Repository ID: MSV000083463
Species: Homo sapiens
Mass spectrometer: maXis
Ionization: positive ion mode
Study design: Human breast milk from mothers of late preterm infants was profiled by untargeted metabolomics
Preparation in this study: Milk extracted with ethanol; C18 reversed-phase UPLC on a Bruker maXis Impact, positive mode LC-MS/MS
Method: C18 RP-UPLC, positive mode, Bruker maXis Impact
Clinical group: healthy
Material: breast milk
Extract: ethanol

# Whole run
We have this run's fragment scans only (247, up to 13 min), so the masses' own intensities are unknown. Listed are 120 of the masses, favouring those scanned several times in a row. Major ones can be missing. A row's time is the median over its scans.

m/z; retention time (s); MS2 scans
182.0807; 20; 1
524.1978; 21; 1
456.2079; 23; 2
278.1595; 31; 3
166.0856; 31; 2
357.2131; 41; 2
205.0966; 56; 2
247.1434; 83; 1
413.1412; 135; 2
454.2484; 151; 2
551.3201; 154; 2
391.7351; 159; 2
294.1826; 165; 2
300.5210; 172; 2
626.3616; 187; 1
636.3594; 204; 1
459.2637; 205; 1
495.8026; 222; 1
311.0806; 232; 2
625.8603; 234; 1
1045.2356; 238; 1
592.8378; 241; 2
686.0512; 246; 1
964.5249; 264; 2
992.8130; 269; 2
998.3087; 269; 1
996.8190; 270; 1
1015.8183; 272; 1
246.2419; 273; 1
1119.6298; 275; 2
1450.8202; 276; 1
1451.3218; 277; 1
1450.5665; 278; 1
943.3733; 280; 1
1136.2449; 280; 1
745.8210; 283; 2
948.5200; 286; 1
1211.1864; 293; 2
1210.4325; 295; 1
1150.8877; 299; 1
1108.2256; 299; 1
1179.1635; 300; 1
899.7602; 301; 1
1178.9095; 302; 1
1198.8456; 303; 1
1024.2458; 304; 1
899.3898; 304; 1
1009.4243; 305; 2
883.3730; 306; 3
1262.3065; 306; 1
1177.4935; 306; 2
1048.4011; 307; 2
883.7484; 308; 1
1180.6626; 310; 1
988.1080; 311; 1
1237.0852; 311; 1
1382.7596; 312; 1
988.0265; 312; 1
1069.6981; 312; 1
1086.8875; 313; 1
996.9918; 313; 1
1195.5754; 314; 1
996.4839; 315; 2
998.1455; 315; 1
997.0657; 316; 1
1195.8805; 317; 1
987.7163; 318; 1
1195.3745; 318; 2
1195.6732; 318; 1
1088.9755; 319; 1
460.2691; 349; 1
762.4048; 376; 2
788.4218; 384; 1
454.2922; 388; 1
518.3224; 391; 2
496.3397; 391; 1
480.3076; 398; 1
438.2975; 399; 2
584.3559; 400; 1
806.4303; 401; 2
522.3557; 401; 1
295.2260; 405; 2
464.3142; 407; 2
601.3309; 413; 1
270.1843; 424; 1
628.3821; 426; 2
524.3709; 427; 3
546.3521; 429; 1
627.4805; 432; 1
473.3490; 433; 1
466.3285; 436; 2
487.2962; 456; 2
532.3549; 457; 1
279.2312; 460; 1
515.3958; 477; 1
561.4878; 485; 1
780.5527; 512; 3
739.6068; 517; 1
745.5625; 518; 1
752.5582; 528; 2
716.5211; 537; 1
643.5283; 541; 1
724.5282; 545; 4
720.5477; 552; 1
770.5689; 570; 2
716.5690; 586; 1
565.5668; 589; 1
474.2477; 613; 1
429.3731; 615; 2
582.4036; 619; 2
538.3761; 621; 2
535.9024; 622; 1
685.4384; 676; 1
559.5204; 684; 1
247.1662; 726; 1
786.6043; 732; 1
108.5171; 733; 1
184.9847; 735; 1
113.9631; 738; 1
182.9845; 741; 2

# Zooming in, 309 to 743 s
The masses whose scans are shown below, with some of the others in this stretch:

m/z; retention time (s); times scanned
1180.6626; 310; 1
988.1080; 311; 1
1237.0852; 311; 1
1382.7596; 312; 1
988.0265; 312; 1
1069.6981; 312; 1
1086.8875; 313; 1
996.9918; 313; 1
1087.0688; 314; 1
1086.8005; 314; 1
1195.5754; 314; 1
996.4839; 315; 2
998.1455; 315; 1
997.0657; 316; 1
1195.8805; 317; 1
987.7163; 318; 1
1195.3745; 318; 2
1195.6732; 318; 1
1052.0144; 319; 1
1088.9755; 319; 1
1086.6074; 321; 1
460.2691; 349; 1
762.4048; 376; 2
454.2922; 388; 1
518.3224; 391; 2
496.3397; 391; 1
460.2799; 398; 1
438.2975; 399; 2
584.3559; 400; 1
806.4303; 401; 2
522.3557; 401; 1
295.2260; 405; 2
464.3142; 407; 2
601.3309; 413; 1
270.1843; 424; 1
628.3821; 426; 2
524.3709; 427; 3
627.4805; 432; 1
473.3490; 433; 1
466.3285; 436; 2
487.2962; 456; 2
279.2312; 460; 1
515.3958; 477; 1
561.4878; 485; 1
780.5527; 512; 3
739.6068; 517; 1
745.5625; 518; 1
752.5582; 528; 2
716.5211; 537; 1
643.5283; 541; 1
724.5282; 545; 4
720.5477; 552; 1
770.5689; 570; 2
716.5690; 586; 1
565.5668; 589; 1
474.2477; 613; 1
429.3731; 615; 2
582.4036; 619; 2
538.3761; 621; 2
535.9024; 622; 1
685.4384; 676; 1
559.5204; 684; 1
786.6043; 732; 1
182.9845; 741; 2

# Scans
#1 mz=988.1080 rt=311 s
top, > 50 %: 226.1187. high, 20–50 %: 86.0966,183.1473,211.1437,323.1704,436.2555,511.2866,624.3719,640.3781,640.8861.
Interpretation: Small ions: 86.0966 C5H12N+. Possible markers: 86.0966 (leucine or isoleucine immonium). No confident formula. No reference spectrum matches.

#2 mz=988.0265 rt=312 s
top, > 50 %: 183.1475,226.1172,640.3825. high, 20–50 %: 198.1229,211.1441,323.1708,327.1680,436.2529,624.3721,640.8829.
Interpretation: No confident formula. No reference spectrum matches.

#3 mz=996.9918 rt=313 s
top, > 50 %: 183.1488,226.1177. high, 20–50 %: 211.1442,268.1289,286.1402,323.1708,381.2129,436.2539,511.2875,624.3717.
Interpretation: No confident formula. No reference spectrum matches.

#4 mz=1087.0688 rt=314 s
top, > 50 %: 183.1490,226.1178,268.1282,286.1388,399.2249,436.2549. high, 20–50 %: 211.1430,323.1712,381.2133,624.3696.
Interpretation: No confident formula. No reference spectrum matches.

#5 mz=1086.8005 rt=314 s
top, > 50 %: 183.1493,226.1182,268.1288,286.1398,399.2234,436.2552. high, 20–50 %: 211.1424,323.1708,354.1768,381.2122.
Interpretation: No confident formula. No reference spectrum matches.

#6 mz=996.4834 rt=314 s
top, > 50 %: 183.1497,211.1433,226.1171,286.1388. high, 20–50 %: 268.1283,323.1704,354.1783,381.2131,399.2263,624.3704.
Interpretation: No confident formula. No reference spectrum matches.

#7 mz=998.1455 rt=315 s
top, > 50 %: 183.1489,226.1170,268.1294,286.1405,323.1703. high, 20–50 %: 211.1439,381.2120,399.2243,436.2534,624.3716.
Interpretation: No confident formula. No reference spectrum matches.

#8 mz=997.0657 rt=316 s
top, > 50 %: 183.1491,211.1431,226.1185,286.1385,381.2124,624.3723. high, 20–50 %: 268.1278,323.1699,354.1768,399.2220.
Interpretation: No confident formula. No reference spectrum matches.

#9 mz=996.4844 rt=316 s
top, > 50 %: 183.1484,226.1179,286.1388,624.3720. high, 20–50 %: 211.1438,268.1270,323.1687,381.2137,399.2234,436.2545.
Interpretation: No confident formula. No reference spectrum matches.

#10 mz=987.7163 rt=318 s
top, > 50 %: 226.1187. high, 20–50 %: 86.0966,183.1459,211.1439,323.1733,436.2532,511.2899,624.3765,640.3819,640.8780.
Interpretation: Small ions: 86.0966 C5H12N+. Possible markers: 86.0966 (leucine or isoleucine immonium). No confident formula. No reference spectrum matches.

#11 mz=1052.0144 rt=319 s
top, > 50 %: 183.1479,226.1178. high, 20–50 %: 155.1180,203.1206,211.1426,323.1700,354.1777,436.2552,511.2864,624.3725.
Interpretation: Small ions: 155.1180 C8H15N2O+. No confident formula. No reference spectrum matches.

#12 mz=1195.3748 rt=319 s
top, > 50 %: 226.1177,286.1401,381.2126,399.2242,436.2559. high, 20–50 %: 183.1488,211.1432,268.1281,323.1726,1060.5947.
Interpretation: No confident formula. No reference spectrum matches.

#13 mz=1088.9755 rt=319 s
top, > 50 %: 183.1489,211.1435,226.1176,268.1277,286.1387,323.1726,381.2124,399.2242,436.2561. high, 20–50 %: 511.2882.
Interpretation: No confident formula. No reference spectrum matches.

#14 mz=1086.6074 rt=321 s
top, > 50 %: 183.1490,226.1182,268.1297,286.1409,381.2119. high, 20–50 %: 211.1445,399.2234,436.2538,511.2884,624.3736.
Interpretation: No confident formula. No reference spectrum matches.

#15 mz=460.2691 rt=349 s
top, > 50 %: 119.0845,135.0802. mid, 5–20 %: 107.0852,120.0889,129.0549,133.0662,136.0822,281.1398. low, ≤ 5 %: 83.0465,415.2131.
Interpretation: Small ions: 129.0549 C6H9O3+, 119.0845 C9H11+, 107.0852 C8H11+. No confident formula. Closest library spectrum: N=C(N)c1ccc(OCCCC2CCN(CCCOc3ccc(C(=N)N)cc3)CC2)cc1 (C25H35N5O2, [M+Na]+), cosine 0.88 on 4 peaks; too weak to name it.

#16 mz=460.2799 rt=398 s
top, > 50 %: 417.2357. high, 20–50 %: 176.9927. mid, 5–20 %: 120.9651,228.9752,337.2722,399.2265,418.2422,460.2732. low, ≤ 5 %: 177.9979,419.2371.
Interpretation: Tentatively the lipid LPE O-16:1 (C21H44NO6P, [M+Na]+). Confidence 0.54.
Assigned peaks:
- 399.2265 = C19H37NaO5P+ loss of C2H7NO
- 417.2357 = C19H39NaO6P+ loss of C2H5N
- 460.2732 = C21H44NNaO6P+ precursor

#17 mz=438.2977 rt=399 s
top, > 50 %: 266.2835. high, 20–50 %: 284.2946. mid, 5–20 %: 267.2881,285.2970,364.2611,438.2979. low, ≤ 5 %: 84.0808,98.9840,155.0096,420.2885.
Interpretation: Appears at about the same time as scan 16, and together they fit one molecule, C21H44NO6P, as [M+Na]+ there and [M+H]+ here. LPE O-16:1, C21H44NO6P, [M+H]+ (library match). Belongs to ether lysophosphatidylethanolamine.
Assigned peaks:
- 84.0808 = C5H10N+
- 98.9840 = H4O4P+
- 155.0096 = C3H8O5P+
- 266.2835 = C18H36N+ loss of C3H9O6P
- 284.2946 = C18H38NO+ loss of C3H7O5P
- 364.2611 = C18H39NO4P+ loss of C3H6O2
- 420.2885 = C21H43NO5P+ loss of H2O
- 438.2979 = C21H45NO6P+ precursor

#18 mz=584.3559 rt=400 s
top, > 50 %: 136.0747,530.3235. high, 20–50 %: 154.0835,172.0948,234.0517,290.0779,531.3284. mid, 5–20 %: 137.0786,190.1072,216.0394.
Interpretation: Precursor loses 3 H2O to 530.3235. No confident formula. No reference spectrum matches.

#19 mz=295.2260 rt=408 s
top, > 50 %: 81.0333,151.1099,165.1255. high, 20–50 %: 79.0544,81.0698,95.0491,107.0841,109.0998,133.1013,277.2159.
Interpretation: Composition C18H31O3+; not identified further. Confidence 1.00. Class: Fatty Acyls.
Assigned peaks:
- 79.0544 = C6H7+
- 81.0333 = C5H5O+
- 81.0698 = C6H9+
- 95.0491 = C6H7O+
- 107.0841 = C8H11+ loss of C10H20O3
- 109.0998 = C8H13+ loss of C10H18O3
- 133.1013 = C10H13+ loss of C8H18O3
- 165.1255 = C11H17O+ loss of C7H14O2
- 277.2159 = C18H29O2+ loss of H2O

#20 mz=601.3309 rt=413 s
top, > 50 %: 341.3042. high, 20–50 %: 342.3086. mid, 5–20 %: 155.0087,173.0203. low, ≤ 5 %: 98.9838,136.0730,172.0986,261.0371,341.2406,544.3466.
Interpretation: Probably LPI 18:0, C27H53O12P, as [M+H]+. Confidence 0.77.
Assigned peaks:
- 155.0087 = C3H8O5P+
- 173.0203 = C3H10O6P+
- 341.3042 = C21H41O3+

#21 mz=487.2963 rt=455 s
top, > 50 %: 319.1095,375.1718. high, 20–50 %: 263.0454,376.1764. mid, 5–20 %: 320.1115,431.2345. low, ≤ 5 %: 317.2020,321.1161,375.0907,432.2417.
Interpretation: [M+H]+ of C29H43O4P; best candidate, uncertain: CC(C)(C)c1cc2c(c(C(C)(C)C)c1)OP(=O)(O)Oc1c(cc(C(C)(C)C)cc1C(C)(C)C)C2. Confidence 0.58. Class: Organic phosphoric acids and derivatives.
Structure candidates for C29H43O4P [M+H]+, most likely first:
- CC(C)(C)c1cc2c(c(C(C)(C)C)c1)OP(=O)(O)Oc1c(cc(C(C)(C)C)cc1C(C)(C)C)C2: 0.58
- something else: 0.42
Assigned peaks:
- 263.0454 = C13H12O4P+
- 319.1095 = C17H20O4P+ loss of C12H24
- 375.1718 = C21H28O4P+ loss of C8H16
- 431.2345 = C25H36O4P+ loss of C4H8

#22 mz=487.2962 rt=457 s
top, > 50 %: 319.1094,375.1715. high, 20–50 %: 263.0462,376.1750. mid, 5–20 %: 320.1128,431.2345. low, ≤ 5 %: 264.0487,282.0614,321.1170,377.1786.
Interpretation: [M+H]+ of C29H43O4P; best candidate, uncertain: CC(C)(C)c1cc2c(c(C(C)(C)C)c1)OP(=O)(O)Oc1c(cc(C(C)(C)C)cc1C(C)(C)C)C2. Confidence 0.53. Class: Organic phosphoric acids and derivatives.
Structure candidates for C29H43O4P [M+H]+, most likely first:
- CC(C)(C)c1cc2c(c(C(C)(C)C)c1)OP(=O)(O)Oc1c(cc(C(C)(C)C)cc1C(C)(C)C)C2: 0.53
- CC(C)(C)c1ccc2c(C(C)(C)C)c1Cc1c(C(C)(C)C)ccc(c1C(C)(C)C)OP(=O)(O)O2: 0.04
- COP1(=O)Oc2c(cc(C(C)(C)C)cc2C(C)(C)C)-c2cc(C(C)(C)C)cc(C(C)(C)C)c2O1: 0.04
- CC(C)(C)c1cc2c(c(C(C)(C)C)c1)Cc1c(cc(C(C)(C)C)cc1C(C)(C)C)OP(=O)(O)O2: 0.04
- something else: 0.35
Assigned peaks:
- 319.1094 = C17H20O4P+ loss of C12H24
- 375.1715 = C21H28O4P+ loss of C8H16
- 431.2345 = C25H36O4P+ loss of C4H8

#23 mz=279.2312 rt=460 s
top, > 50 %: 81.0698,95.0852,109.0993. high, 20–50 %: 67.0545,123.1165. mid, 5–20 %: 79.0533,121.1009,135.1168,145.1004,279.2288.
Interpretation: Probably FA 18:3, C18H30O2, as [M+H]+. Confidence 0.82.
Assigned peaks:
- 67.0545 = C5H7+
- 79.0533 = C6H7+
- 81.0698 = C6H9+ loss of C12H22O2
- 95.0852 = C7H11+ loss of C11H20O2
- 121.1009 = C9H13+ loss of C9H18O2
- 123.1165 = C9H15+ loss of C9H16O2
- 135.1168 = C10H15+ loss of C8H16O2
- 145.1004 = C11H13+
- 279.2288 = C18H31O2+ precursor

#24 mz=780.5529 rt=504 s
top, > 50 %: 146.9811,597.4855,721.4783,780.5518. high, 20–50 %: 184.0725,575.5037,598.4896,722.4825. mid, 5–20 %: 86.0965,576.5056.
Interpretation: Tentatively the lipid PC 34:2 (C42H80NO8P, [M+Na]+). Confidence 0.61.
Assigned peaks:
- 86.0965 = C5H12N+
- 146.9811 = C2H5NaO4P+
- 721.4783 = C39H71NaO8P+ loss of C3H9N
- 780.5518 = C42H80NNaO8P+ precursor

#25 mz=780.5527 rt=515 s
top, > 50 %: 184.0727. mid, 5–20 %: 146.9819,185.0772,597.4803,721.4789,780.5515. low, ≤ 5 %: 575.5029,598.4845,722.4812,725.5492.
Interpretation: Best ion formula, uncertain: C42H80NNaO8P+. Confidence 0.62. Class: Glycerophospholipids.
Assigned peaks:
- 146.9819 = C2H5NaO4P+
- 721.4789 = C39H71NaO8P+ loss of C3H9N
- 780.5515 = C42H80NNaO8P+ precursor

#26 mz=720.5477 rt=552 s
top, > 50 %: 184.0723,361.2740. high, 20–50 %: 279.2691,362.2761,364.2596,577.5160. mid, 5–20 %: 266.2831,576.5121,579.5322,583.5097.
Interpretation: Best ion formula, uncertain: C39H79NO8P+. Confidence 0.87.
Assigned peaks:
- 184.0723 = C5H15NO4P+
- 266.2831 = C18H36N+
- 361.2740 = C23H37O3+
- 576.5121 = C33H71NO4P+ loss of C6H8O4
- 577.5160 = C37H69O4+
- 579.5322 = C37H71O4+ loss of C2H8NO4P

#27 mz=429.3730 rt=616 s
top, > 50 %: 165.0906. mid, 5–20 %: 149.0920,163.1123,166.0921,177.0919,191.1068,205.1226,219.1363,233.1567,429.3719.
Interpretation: Composition C29H49O2+; not identified further. Confidence 0.94. Class: Prenol lipids. A better scan would help confirm this.
Assigned peaks:
- 165.0906 = C10H13O2+
- 191.1068 = C12H15O2+
- 205.1226 = C13H17O2+
- 219.1363 = C14H19O2+
- 429.3719 = C29H49O2+ precursor

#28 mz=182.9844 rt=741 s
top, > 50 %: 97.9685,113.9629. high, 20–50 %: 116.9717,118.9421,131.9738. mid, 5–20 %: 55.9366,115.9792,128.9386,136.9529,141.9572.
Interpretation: Likely inorganic or metal-containing ion. Confidence 0.80.

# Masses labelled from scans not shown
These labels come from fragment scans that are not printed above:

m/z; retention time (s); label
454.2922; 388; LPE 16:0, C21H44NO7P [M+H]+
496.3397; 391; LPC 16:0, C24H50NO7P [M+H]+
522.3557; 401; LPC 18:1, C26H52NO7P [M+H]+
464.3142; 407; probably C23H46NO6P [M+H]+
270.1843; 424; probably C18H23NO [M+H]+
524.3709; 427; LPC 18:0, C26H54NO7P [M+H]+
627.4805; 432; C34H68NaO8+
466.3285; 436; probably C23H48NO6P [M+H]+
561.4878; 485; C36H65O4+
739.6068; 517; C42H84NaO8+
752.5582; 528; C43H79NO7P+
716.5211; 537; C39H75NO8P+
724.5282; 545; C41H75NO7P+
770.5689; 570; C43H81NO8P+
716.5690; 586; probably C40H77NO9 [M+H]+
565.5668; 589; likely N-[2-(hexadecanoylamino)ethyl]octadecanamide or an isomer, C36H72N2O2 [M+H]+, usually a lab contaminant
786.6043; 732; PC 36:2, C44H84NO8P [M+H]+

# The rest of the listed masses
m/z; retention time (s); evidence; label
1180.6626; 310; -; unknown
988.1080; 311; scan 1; unknown
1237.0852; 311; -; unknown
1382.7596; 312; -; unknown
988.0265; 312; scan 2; unknown
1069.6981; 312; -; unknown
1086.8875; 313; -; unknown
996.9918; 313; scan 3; unknown
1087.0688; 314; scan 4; unknown
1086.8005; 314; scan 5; unknown
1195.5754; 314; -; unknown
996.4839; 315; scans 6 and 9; unknown
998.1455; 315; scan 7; unknown
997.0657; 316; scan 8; unknown
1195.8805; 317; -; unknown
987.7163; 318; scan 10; unknown
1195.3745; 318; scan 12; unknown
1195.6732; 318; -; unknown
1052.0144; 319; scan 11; unknown
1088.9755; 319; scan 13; unknown
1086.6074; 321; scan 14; unknown
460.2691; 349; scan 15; unknown
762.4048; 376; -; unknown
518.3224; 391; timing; probably [M+Na]+ of the molecule that gives 496.3397 (LPC 16:0)
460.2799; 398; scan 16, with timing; probably [M+Na]+ of the molecule that gives 438.2975 (putatively LPE O-16:1)
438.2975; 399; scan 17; putatively LPE O-16:1, C21H44NO6P [M+H]+
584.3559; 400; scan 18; unknown
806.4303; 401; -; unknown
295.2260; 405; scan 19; C18H31O3+
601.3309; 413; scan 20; likely LPI 18:0, C27H53O12P [M+H]+
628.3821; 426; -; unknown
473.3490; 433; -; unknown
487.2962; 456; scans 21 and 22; tentatively CC(C)(C)c1cc2c(c(C(C)(C)C)c1)OP(=O)(O)Oc1c(cc(C(C)(C)C)cc1C(C)(C)C)C2, C29H43O4P [M+H]+, usually a lab contaminant
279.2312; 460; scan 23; likely FA 18:3, C18H30O2 [M+H]+
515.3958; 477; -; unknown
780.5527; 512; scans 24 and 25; tentatively PC 34:2, C42H80NO8P [M+Na]+
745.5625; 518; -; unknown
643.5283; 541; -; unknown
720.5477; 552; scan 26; tentatively C39H79NO8P+
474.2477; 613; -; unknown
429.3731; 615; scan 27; probably C29H49O2+
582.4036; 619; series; likely an ethoxylated polymer, in a series 44.026 Da apart in neutral mass
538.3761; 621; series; likely an ethoxylated polymer, in a series 44.026 Da apart in neutral mass
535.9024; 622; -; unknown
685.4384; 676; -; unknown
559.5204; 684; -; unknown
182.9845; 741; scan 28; probably an inorganic or metal-containing ion

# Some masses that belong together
- At 391 s, 2 masses probably come from one molecule, LPC 16:0 (C24H50NO7P): 496.3397 [M+H]+ and 518.3224 [M+Na]+.
- At 399 s, 2 masses probably come from one molecule, putatively LPE O-16:1 (C21H44NO6P): 438.2975 [M+H]+ and 460.2799 [M+Na]+.